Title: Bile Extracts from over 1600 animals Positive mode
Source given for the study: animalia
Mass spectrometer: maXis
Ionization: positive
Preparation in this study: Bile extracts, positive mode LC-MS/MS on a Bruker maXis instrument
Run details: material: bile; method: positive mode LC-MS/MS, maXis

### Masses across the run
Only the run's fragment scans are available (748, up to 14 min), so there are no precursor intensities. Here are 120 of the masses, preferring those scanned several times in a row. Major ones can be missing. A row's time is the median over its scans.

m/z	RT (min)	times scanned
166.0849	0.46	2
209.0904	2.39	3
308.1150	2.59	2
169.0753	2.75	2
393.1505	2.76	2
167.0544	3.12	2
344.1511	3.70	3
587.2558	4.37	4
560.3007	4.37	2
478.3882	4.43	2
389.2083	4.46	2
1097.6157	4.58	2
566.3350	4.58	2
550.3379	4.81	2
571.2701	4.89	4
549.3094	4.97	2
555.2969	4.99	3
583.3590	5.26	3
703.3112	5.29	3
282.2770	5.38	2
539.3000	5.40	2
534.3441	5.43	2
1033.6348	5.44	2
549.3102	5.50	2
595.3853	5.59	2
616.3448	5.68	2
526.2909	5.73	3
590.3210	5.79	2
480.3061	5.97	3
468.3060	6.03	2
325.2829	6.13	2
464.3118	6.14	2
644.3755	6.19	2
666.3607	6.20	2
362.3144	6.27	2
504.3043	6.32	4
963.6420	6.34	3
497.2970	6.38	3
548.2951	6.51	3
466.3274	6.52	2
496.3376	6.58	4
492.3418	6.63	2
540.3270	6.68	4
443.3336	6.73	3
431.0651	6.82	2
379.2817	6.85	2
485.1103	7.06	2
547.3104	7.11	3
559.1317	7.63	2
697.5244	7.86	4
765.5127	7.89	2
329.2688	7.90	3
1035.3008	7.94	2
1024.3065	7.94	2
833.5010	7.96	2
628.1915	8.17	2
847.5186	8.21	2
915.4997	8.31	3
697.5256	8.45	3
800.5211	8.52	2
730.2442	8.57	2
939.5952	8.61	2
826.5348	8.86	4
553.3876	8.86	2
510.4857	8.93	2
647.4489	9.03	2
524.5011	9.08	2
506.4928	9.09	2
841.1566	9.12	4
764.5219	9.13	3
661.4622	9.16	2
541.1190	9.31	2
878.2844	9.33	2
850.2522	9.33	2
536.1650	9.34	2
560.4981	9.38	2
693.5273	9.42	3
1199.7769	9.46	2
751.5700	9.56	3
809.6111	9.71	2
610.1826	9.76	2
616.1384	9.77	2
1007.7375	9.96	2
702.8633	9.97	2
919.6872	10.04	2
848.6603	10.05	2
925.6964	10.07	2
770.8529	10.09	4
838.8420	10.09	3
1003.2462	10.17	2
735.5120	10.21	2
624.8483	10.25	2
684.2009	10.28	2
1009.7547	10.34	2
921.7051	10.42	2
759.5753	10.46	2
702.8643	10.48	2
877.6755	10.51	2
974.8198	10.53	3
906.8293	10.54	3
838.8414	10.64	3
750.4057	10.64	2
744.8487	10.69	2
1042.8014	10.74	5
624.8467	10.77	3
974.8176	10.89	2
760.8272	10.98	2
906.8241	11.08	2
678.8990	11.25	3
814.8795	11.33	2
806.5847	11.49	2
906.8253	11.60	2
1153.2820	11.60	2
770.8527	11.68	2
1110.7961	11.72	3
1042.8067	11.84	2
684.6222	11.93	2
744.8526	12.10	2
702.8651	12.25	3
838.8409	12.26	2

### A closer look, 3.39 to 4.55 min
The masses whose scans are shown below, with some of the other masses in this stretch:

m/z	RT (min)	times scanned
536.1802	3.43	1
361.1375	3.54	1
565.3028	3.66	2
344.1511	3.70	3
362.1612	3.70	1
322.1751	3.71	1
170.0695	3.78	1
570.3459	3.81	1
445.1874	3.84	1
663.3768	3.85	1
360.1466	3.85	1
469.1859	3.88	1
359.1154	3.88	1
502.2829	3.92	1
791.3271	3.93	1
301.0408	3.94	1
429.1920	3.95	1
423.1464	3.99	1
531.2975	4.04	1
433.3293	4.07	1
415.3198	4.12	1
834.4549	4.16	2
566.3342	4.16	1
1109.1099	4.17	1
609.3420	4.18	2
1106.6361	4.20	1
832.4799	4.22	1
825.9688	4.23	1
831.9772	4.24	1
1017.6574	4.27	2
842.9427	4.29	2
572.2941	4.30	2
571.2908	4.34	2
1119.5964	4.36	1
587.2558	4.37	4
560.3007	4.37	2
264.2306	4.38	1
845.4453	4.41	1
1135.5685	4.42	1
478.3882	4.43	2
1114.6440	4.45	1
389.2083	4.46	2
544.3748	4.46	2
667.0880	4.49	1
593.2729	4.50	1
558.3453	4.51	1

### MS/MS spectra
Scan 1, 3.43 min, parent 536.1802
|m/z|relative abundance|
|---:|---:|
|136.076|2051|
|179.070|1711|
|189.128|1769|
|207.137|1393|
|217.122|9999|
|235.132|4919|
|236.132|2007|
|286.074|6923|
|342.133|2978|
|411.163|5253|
Low-mass fragments fit 136.076 C8H10NO+. Commonly read as 136.076 (tyrosine immonium), though other structures fit.

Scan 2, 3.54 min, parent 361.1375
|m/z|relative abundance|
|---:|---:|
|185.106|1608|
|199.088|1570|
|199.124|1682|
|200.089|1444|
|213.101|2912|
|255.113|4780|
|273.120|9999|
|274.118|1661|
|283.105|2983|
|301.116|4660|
Likely formula C18H20N2O6 ([M+H]+, ion C18H21N2O6+). Confidence 0.83.
Peaks: m/z 185.106 C12H13N2+; m/z 200.089 C9H14NO4+; m/z 213.101 C13H13N2O+; m/z 255.113 C15H15N2O2+; m/z 273.120 C15H17N2O3+ (C3H4O3 lost); m/z 283.105 C16H15N2O3+ (C2H6O3 lost); m/z 301.116 C16H17N2O4+ (C2H4O2 lost)

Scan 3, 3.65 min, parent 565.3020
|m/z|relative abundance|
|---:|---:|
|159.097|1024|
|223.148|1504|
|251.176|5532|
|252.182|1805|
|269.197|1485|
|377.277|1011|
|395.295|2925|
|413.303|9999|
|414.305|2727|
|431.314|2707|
Tentative composition C27H49O10S+. Confidence 0.68. Likely class: Steroids and steroid derivatives.
Peaks: m/z 251.176 C19H23+; m/z 413.303 C24H45O3S+; m/z 431.314 C24H47O4S+

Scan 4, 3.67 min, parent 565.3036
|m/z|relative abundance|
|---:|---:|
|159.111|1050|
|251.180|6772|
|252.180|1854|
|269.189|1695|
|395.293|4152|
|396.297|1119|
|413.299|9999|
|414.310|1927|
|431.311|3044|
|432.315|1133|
Likely formula C27H48O10S ([M+H]+, ion C27H49O10S+). Some main peaks are unassigned, so the spectrum may be mixed.

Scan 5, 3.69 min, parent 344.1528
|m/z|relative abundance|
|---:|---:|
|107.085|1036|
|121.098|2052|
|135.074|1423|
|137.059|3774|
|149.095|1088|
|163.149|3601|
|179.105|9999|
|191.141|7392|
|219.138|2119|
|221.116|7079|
The ion is C16H26NO5S+. This scan alone may not settle the call. Confidence 0.91.
Peaks: m/z 107.085 C8H11+; m/z 137.059 C8H9O2+; m/z 149.095 C10H13O+; m/z 179.105 C11H15O2+; m/z 191.141 C13H19O+; m/z 219.138 C14H19O2+; m/z 221.116 C13H17O3+

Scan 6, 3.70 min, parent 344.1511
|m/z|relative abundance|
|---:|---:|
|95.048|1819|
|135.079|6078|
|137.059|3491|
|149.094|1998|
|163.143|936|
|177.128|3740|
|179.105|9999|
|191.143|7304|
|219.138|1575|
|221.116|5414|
Tentative composition C16H26NO5S+. This scan alone may not settle the call. Confidence 0.77.
Peaks: m/z 95.048 C6H7O+; m/z 135.079 C9H11O+; m/z 137.059 C8H9O2+; m/z 149.094 C10H13O+; m/z 177.128 C12H17O+; m/z 179.105 C11H15O2+; m/z 219.138 C14H19O2+; m/z 221.116 C13H17O3+

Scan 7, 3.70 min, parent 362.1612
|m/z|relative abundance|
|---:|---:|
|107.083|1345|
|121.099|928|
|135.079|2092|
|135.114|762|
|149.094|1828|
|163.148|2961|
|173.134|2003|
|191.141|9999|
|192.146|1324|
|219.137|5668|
Tentative composition C16H28NO6S+. Confidence 0.73.
Peaks: m/z 121.099 C9H13+; m/z 135.079 C9H11O+; m/z 149.094 C10H13O+; m/z 163.148 C12H19+; m/z 173.134 C10H21S+; m/z 191.141 C13H19O+; m/z 219.137 C14H19O2+

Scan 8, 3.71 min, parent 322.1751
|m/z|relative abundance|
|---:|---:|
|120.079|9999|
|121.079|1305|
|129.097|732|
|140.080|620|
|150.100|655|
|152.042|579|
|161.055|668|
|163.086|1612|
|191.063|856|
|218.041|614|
Tentative composition C16H24N3O4+. Confidence 0.54.
Peaks: m/z 120.079 C8H10N+; m/z 140.080 C6H10N3O+; m/z 161.055 C5H9N2O4+; m/z 163.086 C9H11N2O+

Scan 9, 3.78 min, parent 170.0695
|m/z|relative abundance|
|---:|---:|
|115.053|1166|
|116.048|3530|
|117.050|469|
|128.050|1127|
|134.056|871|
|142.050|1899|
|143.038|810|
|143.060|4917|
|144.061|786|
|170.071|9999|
Likely formula C10H7N3 ([M+H]+, ion C10H8N3+). Confidence 0.76.
Peaks: m/z 115.053 C9H7+ (CHN3 lost); m/z 116.048 C8H6N+ (C2H2N2 lost); m/z 143.060 C9H7N2+ (HCN lost); m/z 170.071 C10H8N3+ (precursor)

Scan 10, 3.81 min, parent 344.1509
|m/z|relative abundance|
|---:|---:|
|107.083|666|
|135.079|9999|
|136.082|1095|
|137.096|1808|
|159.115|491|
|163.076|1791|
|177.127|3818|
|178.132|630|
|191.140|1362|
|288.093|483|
Tentative composition C16H26NO5S+. Confidence 0.84.
Peaks: m/z 135.079 C9H11O+; m/z 137.096 C9H13O+; m/z 159.115 C12H15+; m/z 163.076 C10H11O2+; m/z 177.127 C12H17O+

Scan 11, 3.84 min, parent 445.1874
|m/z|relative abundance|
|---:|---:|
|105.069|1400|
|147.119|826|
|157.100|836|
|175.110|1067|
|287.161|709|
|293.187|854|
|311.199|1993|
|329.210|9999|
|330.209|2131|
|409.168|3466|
Tentative composition C21H33O8S+. Confidence 0.52. Likely class: Steroids and steroid derivatives.
Peaks: m/z 105.069 C8H9+; m/z 147.119 C8H19S+; m/z 157.100 C12H13+; m/z 175.110 C12H15O+; m/z 287.161 C18H23O3+; m/z 311.199 C18H31O2S+; m/z 329.210 C18H33O3S+; m/z 409.168 C21H29O6S+ (2 H2O lost)

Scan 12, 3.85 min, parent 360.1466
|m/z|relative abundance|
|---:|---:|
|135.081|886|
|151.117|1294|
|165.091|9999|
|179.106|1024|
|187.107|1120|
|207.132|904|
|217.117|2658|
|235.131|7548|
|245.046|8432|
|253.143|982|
Tentative composition C16H26NO6S+. This scan alone may not settle the call. Confidence 0.88.
Peaks: m/z 165.091 C10H13O2+; m/z 179.106 C11H15O2+; m/z 235.131 C14H19O3+; m/z 245.046 C10H13O5S+; m/z 253.143 C14H21O4+

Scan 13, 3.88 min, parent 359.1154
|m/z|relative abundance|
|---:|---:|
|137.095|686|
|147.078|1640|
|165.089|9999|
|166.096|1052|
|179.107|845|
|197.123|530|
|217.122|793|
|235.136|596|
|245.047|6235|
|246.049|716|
Tentative composition C16H23O7S+. Confidence 0.52.
Candidates for C16H22O7S [M+H]+, with the chance of each: 0.23 Cc1c(C)c2c(c(C)c1O)CCC(C)(CCC(=O)OS(=O)(=O)O)O2; 0.11 Cc1c(C)c2c(c(C)c1OS(=O)(=O)O)CCC(C)(CCC(=O)O)O2; 0.66 none of these
Peaks: m/z 137.095 C9H13O+; m/z 147.078 C10H11O+; m/z 165.089 C10H13O2+; m/z 179.107 C11H15O2+; m/z 217.122 C14H17O2+; m/z 245.047 C10H13O5S+

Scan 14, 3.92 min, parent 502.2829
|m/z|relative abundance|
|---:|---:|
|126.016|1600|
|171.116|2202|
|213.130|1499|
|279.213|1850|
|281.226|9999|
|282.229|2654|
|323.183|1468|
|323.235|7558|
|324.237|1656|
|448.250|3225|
C25H43NO7S, [M+H]+: C12(C)C(O)CC3C(C(O)CC4CC(O)CCC43C)C1CCC2C(C)CC(=O)NCCS(=O)(=O)O or an isomer (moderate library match).
Peaks: m/z 171.116 C13H15+; m/z 213.130 C12H21OS+; m/z 281.226 C18H33S+; m/z 448.250 C25H38NO4S+ (3 H2O lost)

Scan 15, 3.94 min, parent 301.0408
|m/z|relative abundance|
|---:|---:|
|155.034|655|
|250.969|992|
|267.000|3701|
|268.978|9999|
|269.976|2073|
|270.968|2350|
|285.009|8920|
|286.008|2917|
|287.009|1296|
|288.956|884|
Likely siloxane background ion. Confidence 0.95.

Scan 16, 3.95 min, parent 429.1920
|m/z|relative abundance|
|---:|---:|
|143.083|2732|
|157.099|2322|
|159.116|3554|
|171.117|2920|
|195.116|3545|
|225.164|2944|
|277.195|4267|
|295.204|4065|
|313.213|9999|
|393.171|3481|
Tentative composition C21H33O7S+. Confidence 0.51.
Peaks: m/z 157.099 C12H13+; m/z 159.116 C12H15+; m/z 171.117 C13H15+; m/z 195.116 C15H15+; m/z 277.195 C18H29S+; m/z 393.171 C21H29O5S+ (2 H2O lost)

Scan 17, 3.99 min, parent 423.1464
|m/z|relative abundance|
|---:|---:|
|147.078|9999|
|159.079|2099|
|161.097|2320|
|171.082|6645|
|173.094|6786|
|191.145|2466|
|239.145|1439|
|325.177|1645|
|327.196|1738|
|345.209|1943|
Tentative composition C21H27O7S+. Confidence 0.56. Likely class: Steroids and steroid derivatives.
Candidates for C21H28O8S [M+H-H2O]+, with the chance of each: 0.15 CC12C=CC(=O)C=C1CCC1C2C(O)CC2(C)C1CCC2(O)C(=O)COS(=O)(=O)O; 0.85 none of these
Peaks: m/z 159.079 C11H11O+; m/z 161.097 C8H17OS+; m/z 171.082 C9H15OS+; m/z 173.094 C12H13O+; m/z 325.177 C21H25O3+ (H2O4S lost); m/z 327.196 C21H27O3+ (O4S lost)

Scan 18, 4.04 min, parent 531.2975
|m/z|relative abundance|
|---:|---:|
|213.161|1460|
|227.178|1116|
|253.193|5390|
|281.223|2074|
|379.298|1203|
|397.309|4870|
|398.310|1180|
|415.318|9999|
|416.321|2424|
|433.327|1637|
Level 3: related to the [M+H-H2O]+ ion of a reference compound, CC(CCCC(C)(O)COS(=O)(=O)O)C1CCC2C3C(O)CC4CC(O)CCC4(C)C3CC(O)C12C, with +O (+15.9949 Da). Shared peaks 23, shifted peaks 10. That gives C27H47O8S+. Probably an extra oxygen (hydroxylated or oxidized form); the site is not known. The link is tentative.
Peaks: m/z 213.161 C16H21+; m/z 227.178 C17H23+; m/z 253.193 C19H25+; m/z 281.223 C21H29+; m/z 379.298 C24H43OS+; m/z 397.309 C24H45O2S+; m/z 415.318 C24H47O3S+; m/z 433.327 C27H45O4+ (H2O4S lost)

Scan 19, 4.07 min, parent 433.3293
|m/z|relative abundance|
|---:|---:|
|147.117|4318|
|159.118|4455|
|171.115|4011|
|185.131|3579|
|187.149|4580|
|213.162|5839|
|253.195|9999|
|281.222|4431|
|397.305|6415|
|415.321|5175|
The ion is C27H45O4+. This scan alone may not settle the call.

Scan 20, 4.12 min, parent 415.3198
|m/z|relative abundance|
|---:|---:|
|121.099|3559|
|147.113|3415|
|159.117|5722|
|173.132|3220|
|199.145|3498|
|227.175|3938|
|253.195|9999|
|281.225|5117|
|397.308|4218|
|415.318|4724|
The ion is C27H43O3+.

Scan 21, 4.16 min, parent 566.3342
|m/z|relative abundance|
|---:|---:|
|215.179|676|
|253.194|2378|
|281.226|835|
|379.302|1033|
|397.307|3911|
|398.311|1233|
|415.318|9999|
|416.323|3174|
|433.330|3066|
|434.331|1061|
Tentatively 5beta-scymnol sulfate, CC(CCC(O)C(CO)COS(=O)(=O)O)C1CCC2C3C(O)CC4CC(O)CCC4(C)C3CC(O)C12C or a related isomer (C27H48O9S, [M+NH4]+). Confidence 0.51. Likely class: Steroids and steroid derivatives.
Candidates for C27H48O9S [M+NH4]+, with the chance of each: 0.18 5beta-scymnol sulfate, CC(CCC(O)C(CO)COS(=O)(=O)O)C1CCC2C3C(O)CC4CC(O)CCC4(C)C3CC(O)C12C; 0.82 none of these
Peaks: m/z 215.179 C16H23+; m/z 253.194 C19H25+; m/z 397.307 C24H45O2S+; m/z 415.318 C24H47O3S+; m/z 433.330 C24H49O4S+

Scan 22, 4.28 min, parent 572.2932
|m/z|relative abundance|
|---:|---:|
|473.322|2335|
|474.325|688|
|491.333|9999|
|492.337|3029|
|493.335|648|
Likely formula C27H48O9S ([M+Na]+, ion C27H48NaO9S+). Confidence 0.88. Likely class: Steroids and steroid derivatives. The selected precursor is its M+1 isotope peak.

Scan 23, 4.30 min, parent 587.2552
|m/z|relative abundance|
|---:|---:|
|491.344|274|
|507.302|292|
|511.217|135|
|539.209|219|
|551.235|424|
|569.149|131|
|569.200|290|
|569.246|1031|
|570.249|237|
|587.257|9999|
Mass differences fit H2O to 569.246, 2 H2O to 551.235.

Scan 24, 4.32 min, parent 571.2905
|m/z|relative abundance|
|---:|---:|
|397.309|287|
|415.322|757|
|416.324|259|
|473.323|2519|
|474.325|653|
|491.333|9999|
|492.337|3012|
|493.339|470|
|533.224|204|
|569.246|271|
Likely formula C27H48O9S ([M+Na]+, ion C27H48NaO9S+). Confidence 0.99. Likely class: Steroids and steroid derivatives.
Peaks: m/z 415.322 C24H47O3S+; m/z 473.323 C27H46NaO5+ (H2O4S lost); m/z 491.333 C27H48NaO6+ (SO3 lost)

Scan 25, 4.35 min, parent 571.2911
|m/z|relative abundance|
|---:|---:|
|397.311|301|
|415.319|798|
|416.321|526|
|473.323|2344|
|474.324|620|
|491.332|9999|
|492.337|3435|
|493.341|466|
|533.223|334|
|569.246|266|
Likely formula C27H48O9S ([M+Na]+, ion C27H48NaO9S+). Confidence 0.99. Likely class: Steroids and steroid derivatives.
Peaks: m/z 473.323 C27H46NaO5+ (H2O4S lost); m/z 491.332 C27H48NaO6+ (SO3 lost)

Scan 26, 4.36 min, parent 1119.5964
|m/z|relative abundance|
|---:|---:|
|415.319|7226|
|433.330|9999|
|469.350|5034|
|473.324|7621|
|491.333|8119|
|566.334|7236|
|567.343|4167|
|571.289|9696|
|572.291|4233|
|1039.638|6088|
Appears at about the same time as scan 24, and the two masses fit one molecule, C27H48O9S, as [M+Na]+ there and [2M+Na]+ here. So this ion is probably C54H96NaO18S2+.

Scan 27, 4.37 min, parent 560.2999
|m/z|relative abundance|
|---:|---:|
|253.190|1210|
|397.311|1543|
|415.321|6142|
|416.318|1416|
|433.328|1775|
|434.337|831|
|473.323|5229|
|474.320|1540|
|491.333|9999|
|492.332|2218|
Tentative composition C29H47NNaO6S+. Another ion of the same compound would help confirm this. Confidence 0.73.
Peaks: m/z 434.337 C28H45NNaO+; m/z 491.333 C29H47O6+ (NNaS lost); m/z 492.332 C28H46NO6+ (CHNaS lost)

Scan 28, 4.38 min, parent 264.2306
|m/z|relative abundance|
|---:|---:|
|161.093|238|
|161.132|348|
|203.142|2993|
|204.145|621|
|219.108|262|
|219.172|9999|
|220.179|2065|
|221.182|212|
The ion is C17H30NO+. Confidence 1.00. Likely class: Benzene and substituted derivatives.
Peaks: m/z 219.172 C15H23O+ (C2H7N lost)

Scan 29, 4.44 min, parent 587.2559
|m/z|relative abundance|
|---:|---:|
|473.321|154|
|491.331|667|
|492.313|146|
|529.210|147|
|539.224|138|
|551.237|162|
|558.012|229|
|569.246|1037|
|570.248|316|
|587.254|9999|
Mass differences fit H2O to 569.246.

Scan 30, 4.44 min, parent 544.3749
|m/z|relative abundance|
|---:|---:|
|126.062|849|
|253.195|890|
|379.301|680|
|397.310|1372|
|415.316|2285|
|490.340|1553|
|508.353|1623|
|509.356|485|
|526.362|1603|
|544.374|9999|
Likely formula C31H49N3O5 ([M+H]+, ion C31H50N3O5+). Confidence 0.89. Likely class: Steroids and steroid derivatives. This scan alone may not settle the call.
Candidates for C31H49N3O5 [M+H]+, with the chance of each: 0.15 CC(CCC(=O)O)C1CCC2C3C(O)CC4CC(NC(Cc5cncn5C)C(=O)O)CCC4(C)C3CCC12C; 0.08 CC(CCC(=O)NC(Cc1cncn1C)C(=O)O)C1CCC2C3CCC4CC(O)CCC4(C)C3CC(O)C12C (in silico); 0.06 CC(CCC(=O)NC(Cc1cncn1C)C(=O)O)C1CCC2C3C(O)CC4CC(O)CCC4(C)C3CCC12C (in silico); 0.71 none of these
Peaks: m/z 253.195 C19H25+; m/z 397.310 C27H41O2+; m/z 490.340 C31H44N3O2+ (3 H2O lost); m/z 508.353 C31H46N3O3+ (2 H2O lost); m/z 526.362 C31H48N3O4+ (H2O lost); m/z 544.374 C31H50N3O5+ (precursor)

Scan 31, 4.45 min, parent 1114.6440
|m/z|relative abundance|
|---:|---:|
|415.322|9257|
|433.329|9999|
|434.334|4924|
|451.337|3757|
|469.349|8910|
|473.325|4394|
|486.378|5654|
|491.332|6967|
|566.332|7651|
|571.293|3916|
Tentative composition C54H100NO18S2+. Confidence 0.87. Likely class: Steroids and steroid derivatives. Another ion of the same compound would help confirm this.
Peaks: m/z 415.322 C24H47O3S+

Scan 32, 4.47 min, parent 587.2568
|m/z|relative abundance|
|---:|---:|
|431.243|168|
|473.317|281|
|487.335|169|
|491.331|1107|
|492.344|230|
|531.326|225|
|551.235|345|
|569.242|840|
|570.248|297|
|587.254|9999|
Mass differences fit H2O to 569.242, 2 H2O to 551.235.

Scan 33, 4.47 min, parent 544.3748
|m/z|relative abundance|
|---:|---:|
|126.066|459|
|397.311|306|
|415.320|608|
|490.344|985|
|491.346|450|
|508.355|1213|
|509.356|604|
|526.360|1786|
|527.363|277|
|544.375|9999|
Likely formula C31H49N3O5 ([M+H]+, ion C31H50N3O5+). Confidence 0.90. Likely class: Steroids and steroid derivatives. This scan alone may not settle the call.
Candidates for C31H49N3O5 [M+H]+, with the chance of each: 0.15 CC(CCC(=O)O)C1CCC2C3C(O)CC4CC(NC(Cc5cncn5C)C(=O)O)CCC4(C)C3CCC12C; 0.08 CC(CCC(=O)NC(Cc1cncn1C)C(=O)O)C1CCC2C3CCC4CC(O)CCC4(C)C3CC(O)C12C (in silico); 0.06 CC(CCC(=O)NC(Cc1cncn1C)C(=O)O)C1CCC2C3C(O)CC4CC(O)CCC4(C)C3CCC12C (in silico); 0.71 none of these
Peaks: m/z 126.066 C5H8N3O+; m/z 397.311 C27H41O2+; m/z 526.360 C31H48N3O4+ (H2O lost); m/z 544.375 C31H50N3O5+ (precursor)

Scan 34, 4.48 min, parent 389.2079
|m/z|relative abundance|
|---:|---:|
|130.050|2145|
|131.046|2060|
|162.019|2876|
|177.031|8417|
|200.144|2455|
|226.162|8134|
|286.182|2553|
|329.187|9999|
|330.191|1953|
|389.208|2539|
Mass differences fit C2H4O2 to 329.187.

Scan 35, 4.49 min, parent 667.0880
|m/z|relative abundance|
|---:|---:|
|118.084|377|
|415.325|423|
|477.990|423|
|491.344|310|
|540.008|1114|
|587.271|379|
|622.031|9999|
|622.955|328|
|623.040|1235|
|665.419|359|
Mass differences fit C2H7N to 622.031.

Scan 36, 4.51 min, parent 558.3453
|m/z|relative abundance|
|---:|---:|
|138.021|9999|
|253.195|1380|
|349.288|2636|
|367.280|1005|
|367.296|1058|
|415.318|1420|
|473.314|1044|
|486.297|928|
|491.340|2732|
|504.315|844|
Tentatively CC(CCCC(C)C1CCC2C3C(O)CC4CC(O)CCC4(C)C3CC(O)C12C)C(=O)NCCS(=O)(=O)O or a related isomer (C29H51NO7S, [M+H]+). Confidence 0.50. Likely class: Steroids and steroid derivatives. This scan alone may not settle the call.
Candidates for C29H51NO7S [M+H]+, with the chance of each: 0.22 CC(CCCC(C)C1CCC2C3C(O)CC4CC(O)CCC4(C)C3CC(O)C12C)C(=O)NCCS(=O)(=O)O; 0.05 CC(CCCC(C)C1C(O)CC2C3C(O)CC4CC(O)CCC4(C)C3CCC21C)C(=O)NCCS(=O)(=O)O (in silico); 0.04 CC(CCCC(C)C1CCC2C3C(O)CC4CC(O)CC(O)C4(C)C3CCC12C)C(=O)NCCS(=O)(=O)O; 0.69 none of these
Peaks: m/z 138.021 C3H8NO3S+; m/z 367.280 C22H39O4+; m/z 367.296 C26H39O+; m/z 504.315 C29H46NO4S+ (3 H2O lost)

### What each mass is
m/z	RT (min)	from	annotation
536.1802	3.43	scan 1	no label
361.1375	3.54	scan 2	probably C18H20N2O6 [M+H]+
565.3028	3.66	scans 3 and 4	probably C27H48O10S [M+H]+ (the spectrum may be mixed)
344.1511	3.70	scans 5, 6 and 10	probably C16H26NO5S+
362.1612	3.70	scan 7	tentatively C16H28NO6S+
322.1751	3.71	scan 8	tentatively C16H24N3O4+
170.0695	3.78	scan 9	probably C10H7N3 [M+H]+
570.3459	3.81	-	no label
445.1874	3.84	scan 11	tentatively C21H33O8S+
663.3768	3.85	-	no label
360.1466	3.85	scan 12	tentatively C16H26NO6S+
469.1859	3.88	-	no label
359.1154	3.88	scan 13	tentatively C16H23O7S+
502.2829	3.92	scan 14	tentatively CC(CC(=O)NCCS(=O)(=O)O)C1CCC2C3C(O)CC4CC(O)CCC4(C)C3CC(O)C12C or an isomer, C25H43NO7S [M+H]+
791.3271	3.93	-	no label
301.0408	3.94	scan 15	probably a siloxane background ion
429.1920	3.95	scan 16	tentatively C21H33O7S+
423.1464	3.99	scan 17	tentatively C21H27O7S+
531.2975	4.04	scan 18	C27H47O8S+
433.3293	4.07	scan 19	probably C27H45O4+
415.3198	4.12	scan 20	probably C27H43O3+
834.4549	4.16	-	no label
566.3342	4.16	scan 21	tentatively 5beta-scymnol sulfate or an isomer, C27H48O9S [M+NH4]+
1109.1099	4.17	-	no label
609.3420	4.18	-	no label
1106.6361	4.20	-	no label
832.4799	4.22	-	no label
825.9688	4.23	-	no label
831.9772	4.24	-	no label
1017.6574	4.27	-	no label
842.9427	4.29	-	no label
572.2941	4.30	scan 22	perhaps an isotope peak of C27H48NaO9S+
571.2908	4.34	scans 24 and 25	probably C27H48O9S [M+Na]+
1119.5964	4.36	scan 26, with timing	probably [2M+Na]+ of the molecule that gives 571.2908 (C27H48O9S)
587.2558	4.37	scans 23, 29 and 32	no label
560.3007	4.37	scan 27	tentatively C29H47NNaO6S+
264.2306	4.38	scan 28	C17H30NO+
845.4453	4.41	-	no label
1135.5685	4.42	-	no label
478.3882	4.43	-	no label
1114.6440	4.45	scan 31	tentatively C54H100NO18S2+
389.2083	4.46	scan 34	no label
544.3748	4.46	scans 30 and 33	probably C31H49N3O5 [M+H]+
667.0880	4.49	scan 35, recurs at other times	no label (perhaps background, or a peak's tail)
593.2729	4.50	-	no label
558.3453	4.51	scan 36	tentatively CC(CCCC(C)C1CCC2C3C(O)CC4CC(O)CCC4(C)C3CC(O)C12C)C(=O)NCCS(=O)(=O)O or an isomer, C29H51NO7S [M+H]+

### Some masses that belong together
- At 4.34 min, 2 masses probably come from one molecule, C27H48O9S: 571.2908 [M+Na]+ and 1119.5964 [2M+Na]+.